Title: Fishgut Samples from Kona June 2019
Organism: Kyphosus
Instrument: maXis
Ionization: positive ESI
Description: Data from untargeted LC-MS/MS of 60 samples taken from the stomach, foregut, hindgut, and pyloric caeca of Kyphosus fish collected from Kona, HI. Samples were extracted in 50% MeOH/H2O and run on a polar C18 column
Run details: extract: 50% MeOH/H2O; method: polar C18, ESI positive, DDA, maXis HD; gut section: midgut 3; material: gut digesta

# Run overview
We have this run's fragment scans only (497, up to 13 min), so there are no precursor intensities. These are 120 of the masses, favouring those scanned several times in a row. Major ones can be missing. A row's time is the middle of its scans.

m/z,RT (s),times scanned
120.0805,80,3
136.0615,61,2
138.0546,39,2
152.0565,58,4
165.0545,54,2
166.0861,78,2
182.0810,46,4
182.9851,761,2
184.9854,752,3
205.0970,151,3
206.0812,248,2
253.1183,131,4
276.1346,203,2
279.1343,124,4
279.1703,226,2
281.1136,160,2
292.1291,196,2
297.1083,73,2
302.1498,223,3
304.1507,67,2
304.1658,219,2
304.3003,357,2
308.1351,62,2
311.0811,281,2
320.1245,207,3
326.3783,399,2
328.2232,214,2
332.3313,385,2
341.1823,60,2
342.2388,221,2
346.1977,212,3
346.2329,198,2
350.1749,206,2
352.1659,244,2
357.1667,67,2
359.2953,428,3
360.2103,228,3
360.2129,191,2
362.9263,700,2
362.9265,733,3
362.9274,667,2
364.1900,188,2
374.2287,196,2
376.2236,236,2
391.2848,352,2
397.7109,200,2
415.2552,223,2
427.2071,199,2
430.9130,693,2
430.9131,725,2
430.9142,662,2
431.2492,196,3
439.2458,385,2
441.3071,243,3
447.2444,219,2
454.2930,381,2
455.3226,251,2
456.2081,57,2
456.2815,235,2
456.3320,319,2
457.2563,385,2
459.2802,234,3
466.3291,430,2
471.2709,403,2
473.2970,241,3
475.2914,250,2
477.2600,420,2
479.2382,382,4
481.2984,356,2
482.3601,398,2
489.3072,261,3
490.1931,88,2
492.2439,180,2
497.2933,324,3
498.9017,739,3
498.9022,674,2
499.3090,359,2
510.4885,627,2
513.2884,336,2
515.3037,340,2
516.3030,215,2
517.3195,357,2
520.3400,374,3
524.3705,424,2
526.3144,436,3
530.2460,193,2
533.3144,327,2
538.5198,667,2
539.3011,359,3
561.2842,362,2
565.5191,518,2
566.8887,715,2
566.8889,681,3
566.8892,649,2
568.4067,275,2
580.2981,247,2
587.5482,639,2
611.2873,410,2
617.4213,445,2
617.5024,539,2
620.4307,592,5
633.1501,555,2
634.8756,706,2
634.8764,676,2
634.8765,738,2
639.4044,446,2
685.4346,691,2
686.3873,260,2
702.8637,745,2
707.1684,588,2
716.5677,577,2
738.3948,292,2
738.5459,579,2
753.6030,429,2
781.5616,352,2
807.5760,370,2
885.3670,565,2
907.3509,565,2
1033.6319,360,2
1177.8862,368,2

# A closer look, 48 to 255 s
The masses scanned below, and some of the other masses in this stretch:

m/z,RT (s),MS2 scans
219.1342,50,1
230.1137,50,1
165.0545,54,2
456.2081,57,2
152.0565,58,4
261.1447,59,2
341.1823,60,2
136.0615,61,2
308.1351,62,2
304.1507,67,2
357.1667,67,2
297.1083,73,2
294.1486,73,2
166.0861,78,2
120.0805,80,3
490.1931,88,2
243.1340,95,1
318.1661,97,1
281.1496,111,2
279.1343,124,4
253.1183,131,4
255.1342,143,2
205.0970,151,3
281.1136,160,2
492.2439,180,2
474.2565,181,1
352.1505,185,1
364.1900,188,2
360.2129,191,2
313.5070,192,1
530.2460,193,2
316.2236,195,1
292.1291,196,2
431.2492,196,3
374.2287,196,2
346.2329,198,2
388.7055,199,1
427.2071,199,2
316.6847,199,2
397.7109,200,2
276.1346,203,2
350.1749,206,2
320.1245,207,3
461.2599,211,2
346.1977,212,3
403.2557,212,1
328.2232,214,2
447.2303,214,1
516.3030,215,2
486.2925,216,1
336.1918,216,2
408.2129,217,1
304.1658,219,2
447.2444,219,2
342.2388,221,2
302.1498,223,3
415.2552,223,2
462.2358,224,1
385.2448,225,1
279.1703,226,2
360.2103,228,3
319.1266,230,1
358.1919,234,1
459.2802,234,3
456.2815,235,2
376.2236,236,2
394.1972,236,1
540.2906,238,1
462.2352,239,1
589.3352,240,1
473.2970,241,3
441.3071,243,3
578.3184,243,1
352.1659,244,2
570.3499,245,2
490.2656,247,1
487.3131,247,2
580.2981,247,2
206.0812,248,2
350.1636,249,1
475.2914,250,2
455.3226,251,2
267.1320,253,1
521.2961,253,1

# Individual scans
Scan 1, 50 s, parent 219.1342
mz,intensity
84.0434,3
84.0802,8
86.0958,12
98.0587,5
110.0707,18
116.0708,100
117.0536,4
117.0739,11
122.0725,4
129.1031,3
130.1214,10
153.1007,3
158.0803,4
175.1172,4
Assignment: C9H19N2O4+; most likely C9H18N2O4 as [M+H]+. No structure assigned. Likely class: Carboxylic acids and derivatives.
Assigned peaks:
84.0802 C5H10N+
86.0958 C5H12N+
116.0708 C5H10NO2+
130.1214 C7H16NO+
158.0803 C7H12NO3+

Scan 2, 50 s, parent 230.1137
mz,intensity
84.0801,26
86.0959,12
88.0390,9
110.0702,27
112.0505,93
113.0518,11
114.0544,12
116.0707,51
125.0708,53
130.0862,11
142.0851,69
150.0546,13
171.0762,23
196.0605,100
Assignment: C9H16N3O4+; most likely C9H15N3O4 as [M+H]+. No structure assigned. Likely class: Carboxylic acids and derivatives.
Assigned peaks:
84.0801 C5H10N+
86.0959 C5H12N+
88.0390 C3H6NO2+
110.0702 C5H8N3+
112.0505 C4H6N3O+
116.0707 C5H10NO2+
125.0708 C6H9N2O+
130.0862 C6H12NO2+
142.0851 C7H12NO2+
150.0546 C8H8NO2+
171.0762 C7H11N2O3+
Possible structures for C9H15N3O4 [M+H]+ (probability):
0.52 asparagylproline, NC(=O)CC(N)C(=O)N1CCCC1C(=O)O
0.48 none of these

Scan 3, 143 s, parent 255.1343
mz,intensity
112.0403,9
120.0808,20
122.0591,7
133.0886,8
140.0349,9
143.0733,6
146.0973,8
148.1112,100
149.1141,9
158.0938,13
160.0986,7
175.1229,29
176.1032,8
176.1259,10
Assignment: C12H19N2O4+; most likely C12H18N2O4 as [M+H]+. No structure assigned.
Assigned peaks:
120.0808 C8H10N+
122.0591 C7H8NO+
140.0349 C6H6NO3+
148.1112 C10H14N+
175.1229 C11H15N2+

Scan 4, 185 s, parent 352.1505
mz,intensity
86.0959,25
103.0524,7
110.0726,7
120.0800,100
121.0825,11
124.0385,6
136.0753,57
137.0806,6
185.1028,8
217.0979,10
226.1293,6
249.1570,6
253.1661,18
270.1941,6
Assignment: [M+H]+ of C16H21N3O6; a weak lead is Asp-Ala-Phe, CC(NC(=O)C(N)CC(=O)O)C(=O)NC(Cc1ccccc1)C(=O)O or something close to it.
Assigned peaks:
86.0959 C5H12N+
120.0800 C8H10N+
124.0385 C6H6NO2+
136.0753 C8H10NO+

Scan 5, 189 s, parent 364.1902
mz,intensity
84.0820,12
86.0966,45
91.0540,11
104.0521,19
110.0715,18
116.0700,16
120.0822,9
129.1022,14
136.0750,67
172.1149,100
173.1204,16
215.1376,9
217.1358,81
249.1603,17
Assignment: Low-mass fragments fit 136.0750 C8H10NO+, 129.1022 C6H13N2O+, 116.0700 C5H10NO2+, 110.0715 C5H8N3+, 91.0540 C7H7+, 86.0966 C5H12N+. Commonly read as 136.0750 (tyrosine immonium), 110.0715 (histidine immonium), 86.0966 (leucine or isoleucine immonium), though other structures fit. Formula candidates: C15H30N3O5S+ 0.36.

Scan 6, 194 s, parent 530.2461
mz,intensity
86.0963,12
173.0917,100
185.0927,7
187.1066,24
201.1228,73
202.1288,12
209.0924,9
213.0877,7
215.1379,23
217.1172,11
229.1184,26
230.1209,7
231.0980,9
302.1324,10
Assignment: C22H36N5O10+; most likely C22H35N5O10 as [M+H]+. No structure assigned. This scan alone may not settle the call.
Assigned peaks:
86.0963 C5H12N+
173.0917 C7H13N2O3+
185.0927 C8H13N2O3+
187.1066 C8H15N2O3+
201.1228 C9H17N2O3+
209.0924 C10H13N2O3+
215.1379 C10H19N2O3+
217.1172 C9H17N2O4+
229.1184 C10H17N2O4+
231.0980 C9H15N2O5+
Possible structures for C22H35N5O10 [M+H]+ (probability):
0.06 CCC(C)C(NC(=O)C(N)CCC(=O)O)C(=O)N1CCCC1C(=O)NC(CC(=O)O)C(=O)NCC(=O)O (in silico)
0.04 CC(C)CC(NC(=O)C(N)CCC(=O)O)C(=O)N1CCCC1C(=O)NC(CC(=O)O)C(=O)NCC(=O)O (in silico)
0.90 none of these

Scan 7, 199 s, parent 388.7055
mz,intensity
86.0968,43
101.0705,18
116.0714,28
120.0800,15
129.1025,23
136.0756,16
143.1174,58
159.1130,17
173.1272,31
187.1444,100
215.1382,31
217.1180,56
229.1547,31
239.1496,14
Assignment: Low-mass fragments fit 159.1130 C7H15N2O2+, 143.1174 C7H15N2O+, 136.0756 C8H10NO+, 129.1025 C6H13N2O+, 120.0800 C8H10N+, 101.0705 C4H9N2O+, 86.0968 C5H12N+. Commonly read as 136.0756 (tyrosine immonium), 86.0968 (leucine or isoleucine immonium), though other structures fit.

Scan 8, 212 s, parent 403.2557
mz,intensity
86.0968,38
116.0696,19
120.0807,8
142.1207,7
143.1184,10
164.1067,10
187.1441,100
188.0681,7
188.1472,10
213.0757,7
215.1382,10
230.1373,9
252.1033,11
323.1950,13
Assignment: C18H35N4O6+; most likely C18H34N4O6 as [M+H]+. No structure assigned. This scan alone may not settle the call.
Assigned peaks:
86.0968 C5H12N+
116.0696 C5H10NO2+
120.0807 C8H10N+
143.1184 C7H15N2O+
164.1067 C10H14NO+
187.1441 C9H19N2O2+
213.0757 C10H13O5+
215.1382 C10H19N2O3+
323.1950 C17H27N2O4+

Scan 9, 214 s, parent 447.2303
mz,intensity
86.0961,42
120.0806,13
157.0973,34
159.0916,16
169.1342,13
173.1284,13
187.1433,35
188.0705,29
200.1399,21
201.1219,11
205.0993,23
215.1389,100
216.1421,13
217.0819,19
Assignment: Low-mass fragments fit 173.1284 C8H17N2O2+, 159.0916 C10H11N2+, 157.0973 C7H13N2O2+, 120.0806 C8H10N+, 86.0961 C5H12N+. Commonly read as 159.0916 (tryptophan immonium), 86.0961 (leucine or isoleucine immonium), though other structures fit.

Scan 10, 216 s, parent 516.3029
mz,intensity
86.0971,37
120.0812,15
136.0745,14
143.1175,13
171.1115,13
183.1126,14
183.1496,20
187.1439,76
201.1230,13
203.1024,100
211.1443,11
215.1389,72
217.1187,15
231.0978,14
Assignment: C23H42N5O8+; most likely C23H41N5O8 as [M+H]+. No structure assigned.
Assigned peaks:
86.0971 C5H12N+
120.0812 C8H10N+
136.0745 C8H10NO+
143.1175 C7H15N2O+
183.1126 C9H15N2O2+
183.1496 C10H19N2O+
187.1439 C9H19N2O2+
201.1230 C9H17N2O3+
203.1024 C8H15N2O4+
211.1443 C11H19N2O2+
215.1389 C10H19N2O3+
217.1187 C9H17N2O4+
231.0978 C9H15N2O5+

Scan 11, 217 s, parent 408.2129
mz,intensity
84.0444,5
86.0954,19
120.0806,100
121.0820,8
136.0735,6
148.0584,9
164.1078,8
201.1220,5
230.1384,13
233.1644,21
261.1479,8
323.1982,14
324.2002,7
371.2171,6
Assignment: C20H30N3O6+; most likely C20H29N3O6 as [M+H]+. No structure assigned.
Assigned peaks:
84.0444 C4H6NO+
86.0954 C5H12N+
120.0806 C8H10N+
201.1220 C9H17N2O3+
230.1384 C11H20NO4+
233.1644 C14H21N2O+
261.1479 C16H21O3+
Possible structures for C20H29N3O6 [M+H]+ (probability):
0.15 Phe-Glu-Ile, CCC(C)C(NC(=O)C(CCC(=O)O)NC(=O)C(N)Cc1ccccc1)C(=O)O
0.13 Phe-Leu-Glu, CC(C)CC(NC(=O)C(N)Cc1ccccc1)C(=O)NC(CCC(=O)O)C(=O)O
0.10 Phe-Ile-Glu, CCC(C)C(NC(=O)C(N)Cc1ccccc1)C(=O)NC(CCC(=O)O)C(=O)O
0.08 Phe-Glu-Leu, CC(C)CC(NC(=O)C(CCC(=O)O)NC(=O)C(N)Cc1ccccc1)C(=O)O
0.54 none of these

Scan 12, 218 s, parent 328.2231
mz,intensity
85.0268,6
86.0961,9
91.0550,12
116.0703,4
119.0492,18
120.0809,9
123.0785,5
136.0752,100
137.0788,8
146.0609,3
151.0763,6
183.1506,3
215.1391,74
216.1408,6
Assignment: C16H30N3O4+; most likely C16H29N3O4 as [M+H]+. No structure assigned.
Assigned peaks:
86.0961 C5H12N+
91.0550 C7H7+
119.0492 C8H7O+
120.0809 C8H10N+
136.0752 C8H10NO+
215.1391 C10H19N2O3+

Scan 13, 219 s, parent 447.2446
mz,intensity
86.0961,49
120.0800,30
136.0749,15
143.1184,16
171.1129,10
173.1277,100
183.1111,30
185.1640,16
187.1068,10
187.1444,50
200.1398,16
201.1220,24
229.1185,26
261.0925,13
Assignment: Tentative composition C19H35N4O8+.
Assigned peaks:
86.0961 C5H12N+
120.0800 C8H10N+
136.0749 C8H10NO+
143.1184 C7H15N2O+
171.1129 C8H15N2O2+
173.1277 C8H17N2O2+
185.1640 C10H21N2O+
187.1068 C8H15N2O3+
187.1444 C9H19N2O2+
200.1398 C9H18N3O2+
229.1185 C10H17N2O4+

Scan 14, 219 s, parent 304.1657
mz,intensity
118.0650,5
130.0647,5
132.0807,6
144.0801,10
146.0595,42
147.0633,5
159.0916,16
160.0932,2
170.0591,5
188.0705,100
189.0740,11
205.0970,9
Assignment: [M+H]+ of C16H21N3O3; a weak lead is Val-trp, CC(C)C(N)C(=O)NC(Cc1c[nH]c2ccccc12)C(=O)O or something close to it. Likely class: Carboxylic acids and derivatives.
Assigned peaks:
118.0650 C8H8N+
130.0647 C9H8N+
132.0807 C9H10N+
144.0801 C10H10N+
146.0595 C9H8NO+
159.0916 C10H11N2+
170.0591 C11H8NO+
188.0705 C11H10NO2+
205.0970 C11H13N2O2+

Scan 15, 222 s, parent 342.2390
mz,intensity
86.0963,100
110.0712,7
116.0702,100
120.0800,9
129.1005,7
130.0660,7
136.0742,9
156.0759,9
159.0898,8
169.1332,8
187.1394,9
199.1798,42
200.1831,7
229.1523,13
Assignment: [M+H]+ of C17H31N3O4; a weak lead is Ile-Ile-Pro, CCC(C)C(N)C(=O)NC(C(=O)N1CCCC1C(=O)O)C(C)CC or something close to it. Likely class: Carboxylic acids and derivatives.
Assigned peaks:
86.0963 C5H12N+
110.0712 C5H8N3+
116.0702 C5H10NO2+
120.0800 C8H10N+
156.0759 C6H10N3O2+
169.1332 C9H17N2O+
199.1798 C11H23N2O+
Possible structures for C17H31N3O4 [M+H]+ (probability):
0.24 Ile-Ile-Pro, CCC(C)C(N)C(=O)NC(C(=O)N1CCCC1C(=O)O)C(C)CC
0.08 Ile-Leu-Pro, CCC(C)C(N)C(=O)NC(CC(C)C)C(=O)N1CCCC1C(=O)O
0.05 Leu-Ile-Pro, CCC(C)C(NC(=O)C(N)CC(C)C)C(=O)N1CCCC1C(=O)O
0.05 Leu-Leu-Pro, CC(C)CC(N)C(=O)NC(CC(C)C)C(=O)N1CCCC1C(=O)O
0.58 none of these

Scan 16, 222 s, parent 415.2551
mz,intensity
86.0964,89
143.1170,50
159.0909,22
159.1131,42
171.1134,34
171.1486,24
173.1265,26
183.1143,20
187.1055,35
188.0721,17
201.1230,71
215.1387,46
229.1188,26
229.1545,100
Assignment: Tentative composition C19H35N4O6+.
Assigned peaks:
86.0964 C5H12N+
143.1170 C7H15N2O+
159.0909 C10H11N2+
159.1131 C7H15N2O2+
171.1134 C8H15N2O2+
171.1486 C9H19N2O+
201.1230 C9H17N2O3+
215.1387 C10H19N2O3+
229.1188 C10H17N2O4+
229.1545 C11H21N2O3+
Possible structures for C19H34N4O6 [M+H]+ (probability):
0.12 CCC(C)C(NC(=O)C1CCCN1C(=O)C(NC(=O)C(N)CO)C(C)C)C(=O)O
0.05 CC(C)CC(NC(=O)C(C)(C)NC(=O)C(N)C(C)O)C(=O)N1CCCC1C(=O)O (in silico)
0.83 none of these

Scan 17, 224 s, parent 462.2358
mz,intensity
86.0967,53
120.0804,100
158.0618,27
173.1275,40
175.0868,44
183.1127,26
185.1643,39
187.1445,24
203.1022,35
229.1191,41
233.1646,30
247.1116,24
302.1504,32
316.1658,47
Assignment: Tentative composition C22H32N5O6+. This scan alone may not settle the call.
Assigned peaks:
86.0967 C5H12N+
120.0804 C8H10N+
173.1275 C8H17N2O2+
175.0868 C10H11N2O+
183.1127 C9H15N2O2+
185.1643 C10H21N2O+
187.1445 C9H19N2O2+
203.1022 C8H15N2O4+
233.1646 C14H21N2O+
247.1116 C18H15O+
316.1658 C17H22N3O3+

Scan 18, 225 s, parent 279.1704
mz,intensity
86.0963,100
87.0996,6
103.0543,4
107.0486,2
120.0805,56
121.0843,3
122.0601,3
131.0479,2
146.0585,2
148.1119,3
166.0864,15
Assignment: [M+H]+ of C15H22N2O3; a weak lead is H-Leu-Phe-OH, CC(C)CC(N)C(=O)NC(Cc1ccccc1)C(=O)O or something close to it. Likely class: Carboxylic acids and derivatives.
Assigned peaks:
86.0963 C5H12N+
103.0543 C8H7+
120.0805 C8H10N+
166.0864 C9H12NO2+

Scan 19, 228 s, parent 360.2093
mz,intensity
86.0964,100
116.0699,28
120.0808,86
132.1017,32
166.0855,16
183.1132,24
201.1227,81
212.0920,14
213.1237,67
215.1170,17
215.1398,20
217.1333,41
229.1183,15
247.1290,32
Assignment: Low-mass fragments fit 132.1017 C6H14NO2+, 120.0808 C8H10N+, 116.0699 C5H10NO2+, 86.0964 C5H12N+. Commonly read as 120.0808 (phenylalanine immonium), 86.0964 (leucine or isoleucine immonium), though other structures fit.

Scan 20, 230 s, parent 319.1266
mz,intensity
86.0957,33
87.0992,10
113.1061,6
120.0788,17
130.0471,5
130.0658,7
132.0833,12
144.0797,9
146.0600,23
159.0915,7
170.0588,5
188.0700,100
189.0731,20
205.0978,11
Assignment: C14H20N2NaO5+; most likely C14H20N2O5 as [M+Na]+. No structure assigned. Another ion of the same compound would help confirm this.
Assigned peaks:
86.0957 C5H12N+
120.0788 C6H11NNa+
130.0471 C3H9NNaO3+
130.0658 C9H8N+
144.0797 C10H10N+
146.0600 C9H8NO+
159.0915 C10H11N2+
170.0588 C11H8NO+
188.0700 C11H10NO2+
205.0978 C11H13N2O2+

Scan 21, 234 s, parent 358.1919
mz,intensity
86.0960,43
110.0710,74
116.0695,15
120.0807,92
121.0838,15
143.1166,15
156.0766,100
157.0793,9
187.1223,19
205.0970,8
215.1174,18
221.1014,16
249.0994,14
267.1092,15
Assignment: Low-mass fragments fit 156.0766 C6H10N3O2+, 120.0807 C8H10N+, 110.0710 C5H8N3+, 86.0960 C5H12N+. Commonly read as 120.0807 (phenylalanine immonium), 110.0710 (histidine immonium), 86.0960 (leucine or isoleucine immonium), though other structures fit.

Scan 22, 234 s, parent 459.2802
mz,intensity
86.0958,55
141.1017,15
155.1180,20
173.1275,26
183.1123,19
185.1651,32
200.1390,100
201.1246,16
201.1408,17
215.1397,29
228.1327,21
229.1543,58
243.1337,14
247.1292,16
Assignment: Tentative composition C21H39N4O7+. This scan alone may not settle the call.
Assigned peaks:
86.0958 C5H12N+
141.1017 C7H13N2O+
155.1180 C8H15N2O+
173.1275 C8H17N2O2+
183.1123 C9H15N2O2+
185.1651 C10H21N2O+
200.1390 C9H18N3O2+
229.1543 C11H21N2O3+
243.1337 C11H19N2O4+
247.1292 C10H19N2O5+

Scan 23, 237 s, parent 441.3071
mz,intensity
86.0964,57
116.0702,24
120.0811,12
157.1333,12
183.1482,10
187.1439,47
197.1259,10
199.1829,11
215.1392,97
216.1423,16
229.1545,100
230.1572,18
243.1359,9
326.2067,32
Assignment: C22H41N4O5+; most likely C22H40N4O5 as [M+H]+. No structure assigned. This scan alone may not settle the call.
Assigned peaks:
86.0964 C5H12N+
116.0702 C5H10NO2+
120.0811 C8H10N+
157.1333 C8H17N2O+
183.1482 C10H19N2O+
187.1439 C9H19N2O2+
215.1392 C10H19N2O3+
229.1545 C11H21N2O3+
326.2067 C16H28N3O4+

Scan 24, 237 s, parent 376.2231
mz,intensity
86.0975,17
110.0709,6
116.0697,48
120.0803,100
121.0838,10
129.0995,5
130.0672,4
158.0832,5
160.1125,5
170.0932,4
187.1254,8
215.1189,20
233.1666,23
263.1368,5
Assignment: [M+H]+ of C20H29N3O4; a weak lead is Leu-Phe-Pro, CC(C)CC(N)C(=O)NC(Cc1ccccc1)C(=O)N1CCCC1C(=O)O or something close to it.
Assigned peaks:
110.0709 C5H8N3+
116.0697 C5H10NO2+
120.0803 C8H10N+
160.1125 C11H14N+
Possible structures for C20H29N3O4 [M+H]+ (probability):
0.25 Leu-Phe-Pro, CC(C)CC(N)C(=O)NC(Cc1ccccc1)C(=O)N1CCCC1C(=O)O
0.09 Ile-Phe-Pro, CCC(C)C(N)C(=O)NC(Cc1ccccc1)C(=O)N1CCCC1C(=O)O
0.04 Phe-Leu-Pro, CC(C)CC(NC(=O)C(N)Cc1ccccc1)C(=O)N1CCCC1C(=O)O
0.04 Phe-Ile-Pro, CCC(C)C(NC(=O)C(N)Cc1ccccc1)C(=O)N1CCCC1C(=O)O
0.58 none of these

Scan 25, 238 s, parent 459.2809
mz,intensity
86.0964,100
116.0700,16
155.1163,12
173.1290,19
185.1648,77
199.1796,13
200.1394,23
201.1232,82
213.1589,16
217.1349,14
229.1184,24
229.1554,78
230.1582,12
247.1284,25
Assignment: Low-mass fragments fit 116.0700 C5H10NO2+, 86.0964 C5H12N+. Commonly read as 86.0964 (leucine or isoleucine immonium), though other structures fit.

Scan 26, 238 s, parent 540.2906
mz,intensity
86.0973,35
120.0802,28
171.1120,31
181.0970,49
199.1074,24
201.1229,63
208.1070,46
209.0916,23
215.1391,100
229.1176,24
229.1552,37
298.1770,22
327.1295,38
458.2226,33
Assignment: Low-mass fragments fit 120.0802 C8H10N+. Commonly read as 120.0802 (phenylalanine immonium), though other structures fit.

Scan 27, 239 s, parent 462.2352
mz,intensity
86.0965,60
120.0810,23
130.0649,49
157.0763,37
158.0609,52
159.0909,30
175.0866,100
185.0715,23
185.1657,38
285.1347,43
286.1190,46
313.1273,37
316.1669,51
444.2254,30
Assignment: C22H32N5O6+; most likely C22H31N5O6 as [M+H]+. No structure assigned.
Assigned peaks:
86.0965 C5H12N+
120.0810 C8H10N+
130.0649 C9H8N+
157.0763 C10H9N2+
159.0909 C10H11N2+
175.0866 C10H11N2O+
185.0715 C11H9N2O+
285.1347 C15H17N4O2+
286.1190 C15H16N3O3+
313.1273 C13H19N3O6+•

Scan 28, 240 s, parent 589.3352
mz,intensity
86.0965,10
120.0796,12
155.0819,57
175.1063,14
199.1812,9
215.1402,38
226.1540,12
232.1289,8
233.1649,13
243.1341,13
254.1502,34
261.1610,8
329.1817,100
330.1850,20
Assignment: Tentative composition C29H45N6O7+.
Assigned peaks:
86.0965 C5H12N+
120.0796 C8H10N+
155.0819 C7H11N2O2+
226.1540 C11H20N3O2+
232.1289 C9H18N3O4+
233.1649 C14H21N2O+
254.1502 C12H20N3O3+
329.1817 C14H25N4O5+

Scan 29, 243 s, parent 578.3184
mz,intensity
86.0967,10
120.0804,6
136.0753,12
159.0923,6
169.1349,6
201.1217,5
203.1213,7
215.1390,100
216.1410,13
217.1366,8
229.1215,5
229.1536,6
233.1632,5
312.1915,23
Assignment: Tentative composition C28H44N5O8+.
Assigned peaks:
86.0967 C5H12N+
120.0804 C8H10N+
136.0753 C8H10NO+
159.0923 C10H11N2+
215.1390 C10H19N2O3+
229.1215 C15H17O2+
229.1536 C11H21N2O3+
312.1915 C15H26N3O4+

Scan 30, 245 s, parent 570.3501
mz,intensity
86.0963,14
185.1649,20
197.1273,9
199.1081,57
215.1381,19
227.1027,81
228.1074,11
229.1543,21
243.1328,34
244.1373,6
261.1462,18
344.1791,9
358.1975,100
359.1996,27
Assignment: [M+H]+ of C27H47N5O8; a weak lead is CC(C)CC(NC(=O)C(CC(C)C)NC(=O)C1CCCN1C(=O)C(N)C(C)C)C(=O)NC(CCC(=O)O)C(=O)O or something close to it.
Assigned peaks:
86.0963 C5H12N+
185.1649 C10H21N2O+
197.1273 C10H17N2O2+
199.1081 C9H15N2O3+
215.1381 C10H19N2O3+
227.1027 C10H15N2O4+
229.1543 C11H21N2O3+
243.1328 C11H19N2O4+
261.1462 C14H19N3O2+•
358.1975 C16H28N3O6+

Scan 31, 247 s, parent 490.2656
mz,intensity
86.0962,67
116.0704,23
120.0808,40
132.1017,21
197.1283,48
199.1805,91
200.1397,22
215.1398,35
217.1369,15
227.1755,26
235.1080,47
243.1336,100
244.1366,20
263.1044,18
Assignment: Tentative composition C24H36N5O6+.
Assigned peaks:
86.0962 C5H12N+
116.0704 C5H10NO2+
120.0808 C8H10N+
132.1017 C6H14NO2+
197.1283 C10H17N2O2+
199.1805 C11H23N2O+
200.1397 C9H18N3O2+
227.1755 C12H23N2O2+
235.1080 C12H15N2O3+
243.1336 C11H19N2O4+
263.1044 C16H13N3O+•

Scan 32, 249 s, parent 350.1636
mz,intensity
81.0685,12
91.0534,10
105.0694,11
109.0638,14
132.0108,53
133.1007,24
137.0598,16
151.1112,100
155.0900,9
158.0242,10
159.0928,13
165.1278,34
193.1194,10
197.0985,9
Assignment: Low-mass fragments fit 151.1112 C10H15O+, 137.0598 C8H9O2+, 133.1007 C10H13+, 105.0694 C8H9+.

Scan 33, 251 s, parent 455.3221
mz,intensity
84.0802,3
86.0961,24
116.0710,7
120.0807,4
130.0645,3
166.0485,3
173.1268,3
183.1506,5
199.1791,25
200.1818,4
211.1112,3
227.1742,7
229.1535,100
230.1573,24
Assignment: Ion formula C23H43N4O5+; adduct and structure open. Likely class: Polypeptides.
Assigned peaks:
86.0961 C5H12N+
116.0710 C5H10NO2+
120.0807 C8H10N+
227.1742 C12H23N2O2+
229.1535 C11H21N2O3+

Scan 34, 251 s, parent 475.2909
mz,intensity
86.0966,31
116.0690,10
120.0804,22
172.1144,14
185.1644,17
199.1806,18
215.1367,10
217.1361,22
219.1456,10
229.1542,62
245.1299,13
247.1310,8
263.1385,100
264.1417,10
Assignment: Tentative composition C25H39N4O5+.
Assigned peaks:
86.0966 C5H12N+
120.0804 C8H10N+
185.1644 C10H21N2O+
199.1806 C11H23N2O+
219.1456 C8H19N4O3+
229.1542 C11H21N2O3+
263.1385 C14H19N2O3+

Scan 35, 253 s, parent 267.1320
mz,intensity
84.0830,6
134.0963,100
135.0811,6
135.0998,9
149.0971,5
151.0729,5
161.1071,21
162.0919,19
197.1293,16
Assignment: Low-mass fragments fit 161.1071 C10H13N2+, 134.0963 C9H12N+.

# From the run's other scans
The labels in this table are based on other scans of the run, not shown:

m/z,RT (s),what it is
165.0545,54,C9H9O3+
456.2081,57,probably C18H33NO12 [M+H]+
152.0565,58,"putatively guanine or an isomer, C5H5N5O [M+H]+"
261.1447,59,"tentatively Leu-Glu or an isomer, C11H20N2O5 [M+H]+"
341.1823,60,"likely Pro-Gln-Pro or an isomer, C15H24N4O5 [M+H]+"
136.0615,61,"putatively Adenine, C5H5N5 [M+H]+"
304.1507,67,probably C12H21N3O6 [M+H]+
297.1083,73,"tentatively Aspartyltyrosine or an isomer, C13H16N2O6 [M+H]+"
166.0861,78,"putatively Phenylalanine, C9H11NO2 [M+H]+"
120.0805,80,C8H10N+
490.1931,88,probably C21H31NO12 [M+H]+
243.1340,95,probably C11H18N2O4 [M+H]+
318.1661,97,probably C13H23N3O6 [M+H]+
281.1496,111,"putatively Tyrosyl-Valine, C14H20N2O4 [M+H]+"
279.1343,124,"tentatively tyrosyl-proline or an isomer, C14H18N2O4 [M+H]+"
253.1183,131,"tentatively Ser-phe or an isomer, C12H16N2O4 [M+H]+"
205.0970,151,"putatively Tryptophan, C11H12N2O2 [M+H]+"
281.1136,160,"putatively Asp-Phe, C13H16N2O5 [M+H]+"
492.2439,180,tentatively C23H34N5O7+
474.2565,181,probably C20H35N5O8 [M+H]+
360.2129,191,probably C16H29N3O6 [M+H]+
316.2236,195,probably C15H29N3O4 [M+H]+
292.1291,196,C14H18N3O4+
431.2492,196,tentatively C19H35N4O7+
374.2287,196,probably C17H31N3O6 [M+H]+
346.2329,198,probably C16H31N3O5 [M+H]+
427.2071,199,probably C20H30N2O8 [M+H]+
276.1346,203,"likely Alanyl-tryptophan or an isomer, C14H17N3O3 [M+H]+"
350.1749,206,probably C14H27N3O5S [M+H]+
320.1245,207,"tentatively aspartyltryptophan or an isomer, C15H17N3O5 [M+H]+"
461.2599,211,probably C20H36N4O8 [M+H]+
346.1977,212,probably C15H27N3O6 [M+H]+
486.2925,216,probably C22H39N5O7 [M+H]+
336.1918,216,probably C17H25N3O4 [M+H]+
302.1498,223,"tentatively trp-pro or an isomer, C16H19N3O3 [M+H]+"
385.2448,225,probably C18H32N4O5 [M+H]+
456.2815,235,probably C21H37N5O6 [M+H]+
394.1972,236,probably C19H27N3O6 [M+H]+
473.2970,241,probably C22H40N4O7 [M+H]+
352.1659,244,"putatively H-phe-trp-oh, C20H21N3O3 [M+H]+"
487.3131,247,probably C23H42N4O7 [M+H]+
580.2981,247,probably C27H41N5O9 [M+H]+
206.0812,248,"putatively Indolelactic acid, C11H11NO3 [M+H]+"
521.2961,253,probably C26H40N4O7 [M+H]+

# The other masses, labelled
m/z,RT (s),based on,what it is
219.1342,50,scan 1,probably C9H18N2O4 [M+H]+
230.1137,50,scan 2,probably C9H15N3O4 [M+H]+
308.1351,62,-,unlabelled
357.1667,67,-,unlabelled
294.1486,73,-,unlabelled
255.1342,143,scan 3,probably C12H18N2O4 [M+H]+
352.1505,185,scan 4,"tentatively Asp-Ala-Phe or an isomer, C16H21N3O6 [M+H]+"
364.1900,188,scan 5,unlabelled
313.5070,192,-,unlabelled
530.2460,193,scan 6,probably C22H35N5O10 [M+H]+
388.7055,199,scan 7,unlabelled
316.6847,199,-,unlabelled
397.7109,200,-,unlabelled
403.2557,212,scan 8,probably C18H34N4O6 [M+H]+
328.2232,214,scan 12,probably C16H29N3O4 [M+H]+
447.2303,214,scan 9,unlabelled
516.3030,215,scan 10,probably C23H41N5O8 [M+H]+
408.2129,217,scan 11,probably C20H29N3O6 [M+H]+
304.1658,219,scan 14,"tentatively Val-trp or an isomer, C16H21N3O3 [M+H]+"
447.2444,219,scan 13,tentatively C19H35N4O8+
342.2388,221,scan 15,"tentatively Ile-Ile-Pro or an isomer, C17H31N3O4 [M+H]+"
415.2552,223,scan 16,tentatively C19H35N4O6+
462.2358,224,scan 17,tentatively C22H32N5O6+
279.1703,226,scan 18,"tentatively H-Leu-Phe-OH or an isomer, C15H22N2O3 [M+H]+"
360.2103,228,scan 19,unlabelled
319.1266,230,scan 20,probably C14H20N2O5 [M+Na]+
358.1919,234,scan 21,unlabelled
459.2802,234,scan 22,tentatively C21H39N4O7+
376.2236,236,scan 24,"tentatively Leu-Phe-Pro or an isomer, C20H29N3O4 [M+H]+"
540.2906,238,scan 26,unlabelled
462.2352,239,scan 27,probably C22H31N5O6 [M+H]+
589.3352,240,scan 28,tentatively C29H45N6O7+
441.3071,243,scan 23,probably C22H40N4O5 [M+H]+
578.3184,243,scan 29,tentatively C28H44N5O8+
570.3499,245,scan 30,"tentatively CC(C)CC(NC(=O)C(CC(C)C)NC(=O)C1CCCN1C(=O)C(N)C(C)C)C(=O)NC(CCC(=O)O)C(=O)O or an isomer, C27H47N5O8 [M+H]+"
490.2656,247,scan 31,tentatively C24H36N5O6+
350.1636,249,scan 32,unlabelled
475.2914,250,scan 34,tentatively C25H39N4O5+
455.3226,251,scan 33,C23H43N4O5+
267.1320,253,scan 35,unlabelled